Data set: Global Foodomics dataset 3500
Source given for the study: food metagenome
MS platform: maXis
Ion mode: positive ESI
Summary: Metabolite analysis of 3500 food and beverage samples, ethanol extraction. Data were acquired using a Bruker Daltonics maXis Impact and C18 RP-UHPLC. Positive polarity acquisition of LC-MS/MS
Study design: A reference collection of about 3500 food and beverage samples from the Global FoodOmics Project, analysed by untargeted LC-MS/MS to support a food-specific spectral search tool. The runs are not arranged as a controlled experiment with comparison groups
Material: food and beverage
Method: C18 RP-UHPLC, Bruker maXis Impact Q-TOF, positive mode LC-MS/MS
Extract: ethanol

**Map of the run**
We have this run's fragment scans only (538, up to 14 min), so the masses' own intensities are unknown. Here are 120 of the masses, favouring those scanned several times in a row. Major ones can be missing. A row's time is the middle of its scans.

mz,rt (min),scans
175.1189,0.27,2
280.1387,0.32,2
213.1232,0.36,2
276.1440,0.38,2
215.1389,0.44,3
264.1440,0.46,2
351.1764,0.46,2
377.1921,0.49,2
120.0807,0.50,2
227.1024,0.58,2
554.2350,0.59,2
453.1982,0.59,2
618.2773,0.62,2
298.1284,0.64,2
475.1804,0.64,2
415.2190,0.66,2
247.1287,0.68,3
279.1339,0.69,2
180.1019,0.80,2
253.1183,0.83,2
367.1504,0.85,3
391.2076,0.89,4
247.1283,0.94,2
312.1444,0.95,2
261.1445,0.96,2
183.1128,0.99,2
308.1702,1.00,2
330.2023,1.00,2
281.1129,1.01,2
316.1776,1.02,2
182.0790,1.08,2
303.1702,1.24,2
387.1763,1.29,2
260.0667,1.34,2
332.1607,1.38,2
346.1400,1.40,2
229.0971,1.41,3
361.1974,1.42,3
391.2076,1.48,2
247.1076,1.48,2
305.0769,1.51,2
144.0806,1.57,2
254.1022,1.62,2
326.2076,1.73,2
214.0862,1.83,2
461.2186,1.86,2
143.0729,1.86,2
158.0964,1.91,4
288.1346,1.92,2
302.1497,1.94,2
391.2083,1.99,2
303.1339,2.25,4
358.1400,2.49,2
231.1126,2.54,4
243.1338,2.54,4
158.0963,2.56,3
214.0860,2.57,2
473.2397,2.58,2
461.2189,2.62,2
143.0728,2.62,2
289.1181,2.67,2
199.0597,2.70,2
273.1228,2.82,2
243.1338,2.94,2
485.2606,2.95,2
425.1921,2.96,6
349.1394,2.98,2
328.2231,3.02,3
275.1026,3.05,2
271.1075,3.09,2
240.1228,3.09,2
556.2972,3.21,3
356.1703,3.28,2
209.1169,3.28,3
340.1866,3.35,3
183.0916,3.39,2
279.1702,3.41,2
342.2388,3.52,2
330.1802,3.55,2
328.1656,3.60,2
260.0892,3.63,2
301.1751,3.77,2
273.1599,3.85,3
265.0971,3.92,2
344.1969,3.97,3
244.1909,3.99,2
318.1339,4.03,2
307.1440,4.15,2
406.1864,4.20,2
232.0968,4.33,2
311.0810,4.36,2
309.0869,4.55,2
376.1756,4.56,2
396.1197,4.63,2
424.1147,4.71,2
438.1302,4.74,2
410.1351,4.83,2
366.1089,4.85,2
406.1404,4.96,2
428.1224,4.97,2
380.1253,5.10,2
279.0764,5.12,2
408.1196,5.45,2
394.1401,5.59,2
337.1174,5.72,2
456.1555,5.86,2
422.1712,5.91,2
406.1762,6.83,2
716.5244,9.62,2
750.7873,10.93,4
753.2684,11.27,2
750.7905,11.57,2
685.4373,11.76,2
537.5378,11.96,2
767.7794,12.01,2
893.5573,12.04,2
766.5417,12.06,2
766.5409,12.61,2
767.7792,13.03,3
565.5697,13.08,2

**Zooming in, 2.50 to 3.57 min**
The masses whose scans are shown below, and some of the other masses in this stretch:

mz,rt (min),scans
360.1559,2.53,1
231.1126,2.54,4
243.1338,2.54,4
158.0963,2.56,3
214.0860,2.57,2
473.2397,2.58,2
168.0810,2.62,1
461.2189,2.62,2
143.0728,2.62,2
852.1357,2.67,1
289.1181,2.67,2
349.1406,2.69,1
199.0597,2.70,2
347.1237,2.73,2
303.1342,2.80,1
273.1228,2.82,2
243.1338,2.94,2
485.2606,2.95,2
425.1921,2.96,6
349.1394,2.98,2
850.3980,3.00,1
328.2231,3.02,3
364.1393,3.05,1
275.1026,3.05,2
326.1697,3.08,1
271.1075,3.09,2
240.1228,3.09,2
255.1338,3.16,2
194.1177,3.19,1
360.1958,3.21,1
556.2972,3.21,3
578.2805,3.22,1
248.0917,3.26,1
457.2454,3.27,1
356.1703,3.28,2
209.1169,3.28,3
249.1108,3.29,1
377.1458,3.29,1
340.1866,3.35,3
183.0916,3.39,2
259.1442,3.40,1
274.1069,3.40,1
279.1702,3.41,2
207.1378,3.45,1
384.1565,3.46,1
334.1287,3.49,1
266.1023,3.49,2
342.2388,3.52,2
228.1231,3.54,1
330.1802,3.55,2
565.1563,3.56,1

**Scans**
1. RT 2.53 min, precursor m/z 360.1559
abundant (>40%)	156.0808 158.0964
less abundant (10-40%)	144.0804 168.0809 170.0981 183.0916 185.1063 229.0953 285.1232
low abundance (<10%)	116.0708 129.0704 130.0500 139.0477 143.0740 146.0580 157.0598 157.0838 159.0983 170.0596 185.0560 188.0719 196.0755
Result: Ion C18H22N3O5+, likely [M+H]+ of C18H21N3O5; structure open. (p = 0.90).
Annotated peaks: m/z 116.0708 C5H10NO2+; m/z 129.0704 C10H9+; m/z 130.0500 C5H8NO3+; m/z 144.0804 C10H10N+; m/z 156.0808 C11H10N+; m/z 158.0964 C11H12N+; m/z 168.0809 C12H10N+; m/z 170.0596 C11H8NO+; m/z 183.0916 C12H11N2+; m/z 185.0560 C7H9N2O4+; m/z 196.0755 C13H10NO+; m/z 229.0953 C10H15NO5+•; m/z 285.1232 C16H17N2O3+
Chance of each structure for C18H21N3O5 [M+H]+: 22% CC1NC(C(=O)NC(CCC(=O)O)C(=O)O)Cc2c1[nH]c1ccccc21 (in silico); 78% none of these

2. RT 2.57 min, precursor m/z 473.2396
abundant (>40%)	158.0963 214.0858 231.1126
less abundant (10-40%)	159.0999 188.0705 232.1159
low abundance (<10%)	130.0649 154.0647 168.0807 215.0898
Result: Small ions: 158.0963 C11H12N+, 130.0649 C9H8N+. Formula candidates: C24H33N4O6+ 0.18. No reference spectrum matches.

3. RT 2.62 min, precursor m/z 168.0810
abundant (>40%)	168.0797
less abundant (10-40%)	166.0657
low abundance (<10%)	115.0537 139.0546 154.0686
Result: Composition C12H10N+; not identified further.

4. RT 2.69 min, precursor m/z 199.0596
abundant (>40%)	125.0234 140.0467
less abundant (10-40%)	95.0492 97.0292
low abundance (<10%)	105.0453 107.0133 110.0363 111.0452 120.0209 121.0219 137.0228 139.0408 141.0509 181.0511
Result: Likely Syringic acid, COc1cc(C(=O)O)cc(OC)c1O or a close isomer (C9H10O5, [M+H]+). (p = 0.73).
Annotated peaks: m/z 95.0492 C6H7O+; m/z 97.0292 C5H5O2+; m/z 125.0234 C6H5O3+; m/z 137.0228 C7H5O3+; m/z 140.0467 C7H8O3+•
Chance of each structure for C9H10O5 [M+H]+: 37% Syringic acid, COc1cc(C(=O)O)cc(OC)c1O; 63% none of these

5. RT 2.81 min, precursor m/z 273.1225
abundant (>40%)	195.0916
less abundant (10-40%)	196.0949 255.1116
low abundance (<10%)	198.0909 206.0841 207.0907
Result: [M+H]+ of C15H16N2O3; best candidate, uncertain: 4-(9H-Pyrido[3,4-b]indol-1-yl)-1,2,4-butanetriol, OCC(O)CC(O)c1nccc2c1[nH]c1ccccc12. (p = 0.54). Class: Harmala alkaloids.
Annotated peaks: m/z 195.0916 C13H11N2+; m/z 198.0909 C13H12NO+
Chance of each structure for C15H16N2O3 [M+H]+: 54% 4-(9H-Pyrido[3,4-b]indol-1-yl)-1,2,4-butanetriol, OCC(O)CC(O)c1nccc2c1[nH]c1ccccc12; 3% Cc1cnc(C(O)C(O)CO)c2[nH]c3ccccc3c12 (in silico); 43% none of these

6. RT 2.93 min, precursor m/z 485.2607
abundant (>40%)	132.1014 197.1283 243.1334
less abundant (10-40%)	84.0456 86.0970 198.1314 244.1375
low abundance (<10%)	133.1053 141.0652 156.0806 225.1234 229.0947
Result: Tentative composition C22H37N4O8+. (p = 0.90). Class: Carboxylic acids and derivatives.
Annotated peaks: m/z 86.0970 C5H12N+; m/z 132.1014 C6H14NO2+; m/z 156.0806 C11H10N+; m/z 197.1283 C10H17N2O2+; m/z 225.1234 C11H17N2O3+; m/z 243.1334 C11H19N2O4+

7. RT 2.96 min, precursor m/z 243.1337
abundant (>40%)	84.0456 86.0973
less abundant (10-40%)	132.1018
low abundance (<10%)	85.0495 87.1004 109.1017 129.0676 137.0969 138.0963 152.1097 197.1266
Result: Composition C11H19N2O4+; not identified further. This scan alone may not settle the call.

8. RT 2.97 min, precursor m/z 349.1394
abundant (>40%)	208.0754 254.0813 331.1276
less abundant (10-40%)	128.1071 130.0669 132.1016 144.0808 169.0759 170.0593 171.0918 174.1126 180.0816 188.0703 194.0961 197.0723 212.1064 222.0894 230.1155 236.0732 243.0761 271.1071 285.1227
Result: Ion C17H21N2O6+, likely [M+H]+ of C17H20N2O6; structure open. (p = 0.72).
Annotated peaks: m/z 128.1071 C7H14NO+; m/z 132.1016 C6H14NO2+; m/z 144.0808 C10H10N+; m/z 169.0759 C11H9N2+; m/z 170.0593 C11H8NO+; m/z 171.0918 C11H11N2+; m/z 174.1126 C8H16NO3+; m/z 180.0816 C13H10N+; m/z 188.0703 C11H10NO2+; m/z 194.0961 C14H12N+; m/z 208.0754 C14H10NO+; m/z 212.1064 C14H14NO+; m/z 222.0894 C12H14O4+•; m/z 243.0761 C13H11N2O3+; m/z 254.0813 C15H12NO3+; m/z 271.1071 C15H15N2O3+; m/z 285.1227 C16H17N2O3+

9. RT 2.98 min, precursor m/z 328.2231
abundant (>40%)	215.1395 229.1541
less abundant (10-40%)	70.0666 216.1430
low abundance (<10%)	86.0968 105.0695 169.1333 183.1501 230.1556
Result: Tentatively CCC(C)C(NC(=O)C1CCCN1C(=O)C(N)C(C)C)C(=O)O or a related isomer (C16H29N3O4, [M+H]+). (p = 0.52).
Annotated peaks: m/z 86.0968 C5H12N+; m/z 105.0695 C8H9+; m/z 169.1333 C9H17N2O+; m/z 183.1501 C10H19N2O+; m/z 215.1395 C10H19N2O3+; m/z 229.1541 C11H21N2O3+
Chance of each structure for C16H29N3O4 [M+H]+: 32% CCC(C)C(NC(=O)C1CCCN1C(=O)C(N)C(C)C)C(=O)O; 21% Diprotin B, CC(C)CC(NC(=O)C1CCCN1C(=O)C(N)C(C)C)C(=O)O; 4% Ile-Pro-Val, CCC(C)C(N)C(=O)N1CCCC1C(=O)NC(C(=O)O)C(C)C; 43% none of these

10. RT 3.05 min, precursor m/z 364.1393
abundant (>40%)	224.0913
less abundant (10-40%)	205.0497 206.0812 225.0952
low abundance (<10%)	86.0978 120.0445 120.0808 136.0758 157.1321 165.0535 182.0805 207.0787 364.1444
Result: Tentative composition C18H22NO7+. (p = 0.73).
Annotated peaks: m/z 120.0445 C7H6NO+; m/z 136.0758 C8H10NO+; m/z 182.0805 C9H12NO3+; m/z 205.0497 C11H9O4+; m/z 206.0812 C11H12NO3+; m/z 224.0913 C11H14NO4+

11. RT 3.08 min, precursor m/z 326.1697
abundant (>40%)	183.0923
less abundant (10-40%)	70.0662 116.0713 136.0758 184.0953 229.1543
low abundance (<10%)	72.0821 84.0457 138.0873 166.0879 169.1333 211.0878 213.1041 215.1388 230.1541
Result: Small ions: 169.1333 C9H17N2O+, 136.0758 C8H10NO+. Commonly read as 136.0758 (tyrosine immonium), though other structures fit. No formula scored well. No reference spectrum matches.

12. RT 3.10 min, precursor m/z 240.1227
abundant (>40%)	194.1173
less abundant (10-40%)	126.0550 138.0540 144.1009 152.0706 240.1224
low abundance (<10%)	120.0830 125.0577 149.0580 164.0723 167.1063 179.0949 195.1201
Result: Ion C12H18NO4+, likely [M+H]+ of C12H17NO4; structure open. This scan alone may not settle the call. (p = 0.89).
Annotated peaks: m/z 126.0550 C6H8NO2+; m/z 138.0540 C7H8NO2+; m/z 152.0706 C8H10NO2+; m/z 167.1063 C10H15O2+; m/z 194.1173 C11H16NO2+; m/z 240.1224 C12H18NO4+ (precursor)
Chance of each structure for C12H17NO4 [M+H]+: 14% CC1=C(C(=O)O)C(C(C)C)C(C(=O)O)=C(C)N1; 9% CCCC1C(C(=O)O)=C(C)NC(C)=C1C(=O)O; 77% none of these

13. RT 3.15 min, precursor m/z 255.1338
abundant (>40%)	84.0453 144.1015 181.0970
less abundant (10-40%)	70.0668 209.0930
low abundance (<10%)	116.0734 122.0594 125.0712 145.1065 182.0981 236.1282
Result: Losses from the precursor: C2H6O to 209.0930. Small ions: 144.1015 C7H14NO2+, 125.0712 C6H9N2O+. No formula scored well. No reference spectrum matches.

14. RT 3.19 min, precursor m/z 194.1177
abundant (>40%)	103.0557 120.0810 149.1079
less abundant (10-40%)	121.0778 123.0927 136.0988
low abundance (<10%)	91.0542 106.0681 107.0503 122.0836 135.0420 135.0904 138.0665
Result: Composition C11H16NO2+; not identified further. This scan alone may not settle the call.

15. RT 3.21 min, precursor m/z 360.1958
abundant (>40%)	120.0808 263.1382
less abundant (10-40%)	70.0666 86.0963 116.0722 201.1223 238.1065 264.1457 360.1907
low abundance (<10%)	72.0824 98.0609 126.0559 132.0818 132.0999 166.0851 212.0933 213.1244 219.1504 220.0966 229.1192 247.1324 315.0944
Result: Small ions: 120.0808 C8H10N+, 86.0963 C5H12N+. Commonly read as 120.0808 (phenylalanine immonium), though other structures fit. No formula scored well. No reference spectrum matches.

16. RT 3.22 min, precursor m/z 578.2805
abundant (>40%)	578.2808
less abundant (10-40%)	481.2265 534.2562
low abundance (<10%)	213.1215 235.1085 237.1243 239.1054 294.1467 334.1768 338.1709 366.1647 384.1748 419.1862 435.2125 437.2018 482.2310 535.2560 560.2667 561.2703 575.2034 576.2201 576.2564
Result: Ion C25H41N5NaO9+, likely [M+Na]+ of C25H41N5O9; structure open. (p = 0.89).
Annotated peaks: m/z 213.1215 C8H18N2NaO3+; m/z 239.1054 C14H13N3O+•; m/z 294.1467 C17H21NNaO2+; m/z 338.1709 C16H24N3O5+; m/z 384.1748 C15H27N3NaO7+; m/z 435.2125 C22H31N2O7+; m/z 481.2265 C20H34N4NaO8+; m/z 578.2808 C25H41N5NaO9+ (precursor)

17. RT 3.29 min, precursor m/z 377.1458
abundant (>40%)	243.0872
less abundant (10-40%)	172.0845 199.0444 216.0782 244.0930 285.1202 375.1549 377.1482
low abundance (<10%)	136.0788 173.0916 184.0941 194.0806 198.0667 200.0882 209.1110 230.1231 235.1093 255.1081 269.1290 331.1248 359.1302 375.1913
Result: [M+H]+ of C17H20N4O6; best candidate, uncertain: Riboflavin, Cc1cc2nc3c(=O)[nH]c(=O)nc-3n(CC(O)C(O)C(O)CO)c2cc1C. (p = 0.56). Class: Pteridines and derivatives.
Annotated peaks: m/z 173.0916 C7H13N2O3+; m/z 194.0806 C10H12NO3+; m/z 198.0667 C11H8N3O+; m/z 200.0882 C4H14N3O6+; m/z 216.0782 C13H12O3+•; m/z 255.1081 C10H15N4O4+; m/z 269.1290 C16H17N2O2+; m/z 285.1202 C11H17N4O5+; m/z 377.1482 C17H21N4O6+ (precursor)
Chance of each structure for C17H20N4O6 [M+H]+: 56% Riboflavin, Cc1cc2nc3c(=O)[nH]c(=O)nc-3n(CC(O)C(O)C(O)CO)c2cc1C; 6% Cc1ccc2c(nc3c(=O)[nH]c(=O)nc-3n2CC(O)C(O)C(O)CO)c1C; 38% none of these

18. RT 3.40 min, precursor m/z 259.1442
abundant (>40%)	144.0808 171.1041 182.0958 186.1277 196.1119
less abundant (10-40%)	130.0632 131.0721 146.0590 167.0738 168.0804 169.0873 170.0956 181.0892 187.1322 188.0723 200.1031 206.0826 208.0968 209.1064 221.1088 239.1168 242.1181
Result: Ion C15H19N2O2+, likely [M+H]+ of C15H18N2O2; structure open. (p = 0.92).
Annotated peaks: m/z 131.0721 C9H9N+•; m/z 144.0808 C10H10N+; m/z 167.0738 C12H9N+•; m/z 168.0804 C12H10N+; m/z 170.0956 C12H12N+; m/z 171.1041 C12H13N+•; m/z 181.0892 C13H11N+•; m/z 182.0958 C13H12N+; m/z 186.1277 C13H16N+; m/z 196.1119 C14H14N+; m/z 209.1064 C14H13N2+; m/z 242.1181 C15H16NO2+
Chance of each structure for C15H18N2O2 [M+H]+: 29% CCCC1NC(C(=O)O)Cc2c1[nH]c1ccccc21; 9% CCC1(C)NC(C(=O)O)Cc2c1[nH]c1ccccc21; 5% CC(C)C1NC(C(=O)O)Cc2c1[nH]c1ccccc21; 57% none of these

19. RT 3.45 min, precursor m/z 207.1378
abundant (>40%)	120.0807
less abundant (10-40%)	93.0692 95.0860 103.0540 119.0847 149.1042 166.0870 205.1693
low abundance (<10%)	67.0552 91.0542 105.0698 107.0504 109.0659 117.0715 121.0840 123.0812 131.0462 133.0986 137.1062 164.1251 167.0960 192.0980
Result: Small ions: 105.0698 C8H9+, 103.0540 C8H7+, 95.0860 C7H11+, 91.0542 C7H7+. No formula scored well. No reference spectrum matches.

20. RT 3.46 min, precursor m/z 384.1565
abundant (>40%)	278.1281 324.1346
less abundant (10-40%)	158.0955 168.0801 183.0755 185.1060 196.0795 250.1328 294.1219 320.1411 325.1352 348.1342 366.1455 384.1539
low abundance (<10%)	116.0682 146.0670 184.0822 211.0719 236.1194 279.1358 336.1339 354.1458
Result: Tentative composition C20H22N3O5+. (p = 0.59).
Annotated peaks: m/z 158.0955 C11H12N+; m/z 168.0801 C12H10N+; m/z 183.0755 C8H11N2O3+; m/z 211.0719 C9H11N2O4+; m/z 278.1281 C17H16N3O+; m/z 294.1219 C14H18N2O5+•; m/z 324.1346 C18H18N3O3+; m/z 336.1339 C19H18N3O3+; m/z 348.1342 C20H18N3O3+; m/z 354.1458 C19H20N3O4+; m/z 366.1455 C20H20N3O4+; m/z 384.1539 C20H22N3O5+ (precursor)

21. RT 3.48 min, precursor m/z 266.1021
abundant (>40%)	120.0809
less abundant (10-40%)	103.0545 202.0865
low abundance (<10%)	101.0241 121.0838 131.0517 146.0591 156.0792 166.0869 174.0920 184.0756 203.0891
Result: [M+H]+ of C13H15NO5; best candidate, uncertain: N-succinyl-phenylalanine, O=C(O)CCC(=O)NC(Cc1ccccc1)C(=O)O. (p = 0.70). Class: Carboxylic acids and derivatives.
Annotated peaks: m/z 101.0241 C4H5O3+; m/z 103.0545 C8H7+; m/z 120.0809 C8H10N+; m/z 166.0869 C9H12NO2+; m/z 174.0920 C11H12NO+; m/z 184.0756 C12H10NO+; m/z 202.0865 C12H12NO2+
Chance of each structure for C13H15NO5 [M+H]+: 70% N-succinyl-phenylalanine, O=C(O)CCC(=O)NC(Cc1ccccc1)C(=O)O; 30% none of these

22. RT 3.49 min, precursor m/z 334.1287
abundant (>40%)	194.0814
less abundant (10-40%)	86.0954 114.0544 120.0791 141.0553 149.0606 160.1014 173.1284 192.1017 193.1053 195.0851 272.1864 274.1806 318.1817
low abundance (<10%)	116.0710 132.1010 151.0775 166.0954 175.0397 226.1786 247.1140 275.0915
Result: Tentative composition C17H20NO6+. (p = 0.77).
Annotated peaks: m/z 114.0544 C5H8NO2+; m/z 116.0710 C5H10NO2+; m/z 132.1010 C6H14NO2+; m/z 141.0553 C7H9O3+; m/z 149.0606 C9H9O2+; m/z 175.0397 C10H7O3+; m/z 192.1017 C11H14NO2+; m/z 194.0814 C10H12NO3+; m/z 275.0915 C15H15O5+

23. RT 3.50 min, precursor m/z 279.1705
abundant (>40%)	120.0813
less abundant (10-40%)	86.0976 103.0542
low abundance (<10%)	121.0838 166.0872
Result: Tentatively 2-[[(2S)-2-amino-3-phenylpropanoyl]amino]hexanoic acid, CCCCC(NC(=O)C(N)Cc1ccccc1)C(=O)O or a related isomer (C15H22N2O3, [M+H]+). (p = 0.52). Class: Carboxylic acids and derivatives. This scan alone may not settle the call.
Annotated peaks: m/z 103.0542 C8H7+; m/z 120.0813 C8H10N+; m/z 166.0872 C9H12NO2+

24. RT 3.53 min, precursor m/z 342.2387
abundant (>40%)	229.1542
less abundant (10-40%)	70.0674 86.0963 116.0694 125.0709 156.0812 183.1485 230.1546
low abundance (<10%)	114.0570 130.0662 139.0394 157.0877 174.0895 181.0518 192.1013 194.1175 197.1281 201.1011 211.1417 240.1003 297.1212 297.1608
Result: Likely diprotin A, CCC(C)C(N)C(=O)N1CCCC1C(=O)NC(C(=O)O)C(C)CC or a close isomer (C17H31N3O4, [M+H]+). (p = 0.74). Class: Carboxylic acids and derivatives.
Annotated peaks: m/z 86.0963 C5H12N+; m/z 125.0709 C6H9N2O+; m/z 139.0394 C7H7O3+; m/z 156.0812 C11H10N+; m/z 183.1485 C10H19N2O+; m/z 194.1175 C11H16NO2+; m/z 197.1281 C10H17N2O2+; m/z 229.1542 C11H21N2O3+
Chance of each structure for C17H31N3O4 [M+H]+: 23% diprotin A, CCC(C)C(N)C(=O)N1CCCC1C(=O)NC(C(=O)O)C(C)CC; 8% Ile-Pro-Leu, CCC(C)C(N)C(=O)N1CCCC1C(=O)NC(CC(C)C)C(=O)O; 7% Leu-Pro-Ile, CCC(C)C(NC(=O)C1CCCN1C(=O)C(N)CC(C)C)C(=O)O; 3% CCC(C)C(N)C(=O)N1CCCC1C(=O)NC(C(=O)OC)C(C)C (in silico); 59% none of these

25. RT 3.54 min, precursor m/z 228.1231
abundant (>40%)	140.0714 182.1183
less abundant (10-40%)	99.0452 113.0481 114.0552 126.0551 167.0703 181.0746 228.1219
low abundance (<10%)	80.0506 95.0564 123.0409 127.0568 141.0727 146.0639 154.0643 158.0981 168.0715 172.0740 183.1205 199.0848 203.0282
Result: Ion C11H18NO4+, likely [M+H]+ of C11H17NO4; structure open. (p = 0.79).
Annotated peaks: m/z 114.0552 C5H8NO2+; m/z 126.0551 C6H8NO2+; m/z 140.0714 C7H10NO2+; m/z 167.0703 C9H11O3+; m/z 182.1183 C10H16NO2+; m/z 228.1219 C11H18NO4+ (precursor)

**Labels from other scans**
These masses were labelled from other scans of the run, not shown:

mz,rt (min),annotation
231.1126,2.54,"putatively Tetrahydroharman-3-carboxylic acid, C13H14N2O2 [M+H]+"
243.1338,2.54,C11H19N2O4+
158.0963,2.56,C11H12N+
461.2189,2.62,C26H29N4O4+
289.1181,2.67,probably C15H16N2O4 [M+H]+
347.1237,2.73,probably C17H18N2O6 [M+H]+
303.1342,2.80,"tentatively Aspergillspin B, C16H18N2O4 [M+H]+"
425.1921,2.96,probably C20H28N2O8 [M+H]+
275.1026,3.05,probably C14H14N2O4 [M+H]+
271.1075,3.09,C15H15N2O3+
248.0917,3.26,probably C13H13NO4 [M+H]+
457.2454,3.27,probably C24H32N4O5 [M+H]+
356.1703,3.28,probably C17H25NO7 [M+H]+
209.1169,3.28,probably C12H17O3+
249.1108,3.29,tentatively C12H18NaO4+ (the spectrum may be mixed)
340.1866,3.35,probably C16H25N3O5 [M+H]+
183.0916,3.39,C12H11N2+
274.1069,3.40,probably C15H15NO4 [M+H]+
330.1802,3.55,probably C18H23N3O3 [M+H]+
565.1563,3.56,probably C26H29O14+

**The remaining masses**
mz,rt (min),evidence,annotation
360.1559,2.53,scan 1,probably C18H21N3O5 [M+H]+
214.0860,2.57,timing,probably [M+H-NH3]+ of the molecule that gives 231.1126 (putatively Tetrahydroharman-3-carboxylic acid)
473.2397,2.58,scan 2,unknown
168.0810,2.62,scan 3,probably C12H10N+
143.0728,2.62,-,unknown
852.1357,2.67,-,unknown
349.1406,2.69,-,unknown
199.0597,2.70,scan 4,"likely Syringic acid or an isomer, C9H10O5 [M+H]+"
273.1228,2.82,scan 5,"tentatively 4-(9H-Pyrido[3,4-b]indol-1-yl)-1,2,4-butanetriol, C15H16N2O3 [M+H]+"
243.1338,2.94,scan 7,probably C11H19N2O4+
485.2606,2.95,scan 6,tentatively C22H37N4O8+
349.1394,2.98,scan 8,probably C17H20N2O6 [M+H]+
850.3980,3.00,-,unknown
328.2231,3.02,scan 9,"tentatively CCC(C)C(NC(=O)C1CCCN1C(=O)C(N)C(C)C)C(=O)O or an isomer, C16H29N3O4 [M+H]+"
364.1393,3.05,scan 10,tentatively C18H22NO7+
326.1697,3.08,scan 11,unknown
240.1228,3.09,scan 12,probably C12H17NO4 [M+H]+
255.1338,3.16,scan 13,unknown
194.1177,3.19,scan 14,probably C11H16NO2+
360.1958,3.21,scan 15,unknown
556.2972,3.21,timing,probably [M+H]+ of the molecule that gives 578.2805 (C25H41N5O9)
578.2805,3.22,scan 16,probably C25H41N5O9 [M+Na]+
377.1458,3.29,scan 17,"tentatively Riboflavin, C17H20N4O6 [M+H]+"
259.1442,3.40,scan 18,probably C15H18N2O2 [M+H]+
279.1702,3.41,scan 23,"tentatively 2-[[(2S)-2-amino-3-phenylpropanoyl]amino]hexanoic acid or an isomer, C15H22N2O3 [M+H]+"
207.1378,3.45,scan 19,unknown
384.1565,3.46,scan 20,tentatively C20H22N3O5+
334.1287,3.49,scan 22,tentatively C17H20NO6+
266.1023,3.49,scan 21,"tentatively N-succinyl-phenylalanine, C13H15NO5 [M+H]+"
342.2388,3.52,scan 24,"likely diprotin A or an isomer, C17H31N3O4 [M+H]+"
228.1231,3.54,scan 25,probably C11H17NO4 [M+H]+

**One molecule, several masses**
- At 2.54 min, 2 masses probably come from one molecule, putatively Tetrahydroharman-3-carboxylic acid (C13H14N2O2): 231.1126 [M+H]+ and 214.0860 [M+H-NH3]+.
- At 3.22 min, 2 masses probably come from one molecule, C25H41N5O9: 578.2805 [M+Na]+ and 556.2972 [M+H]+.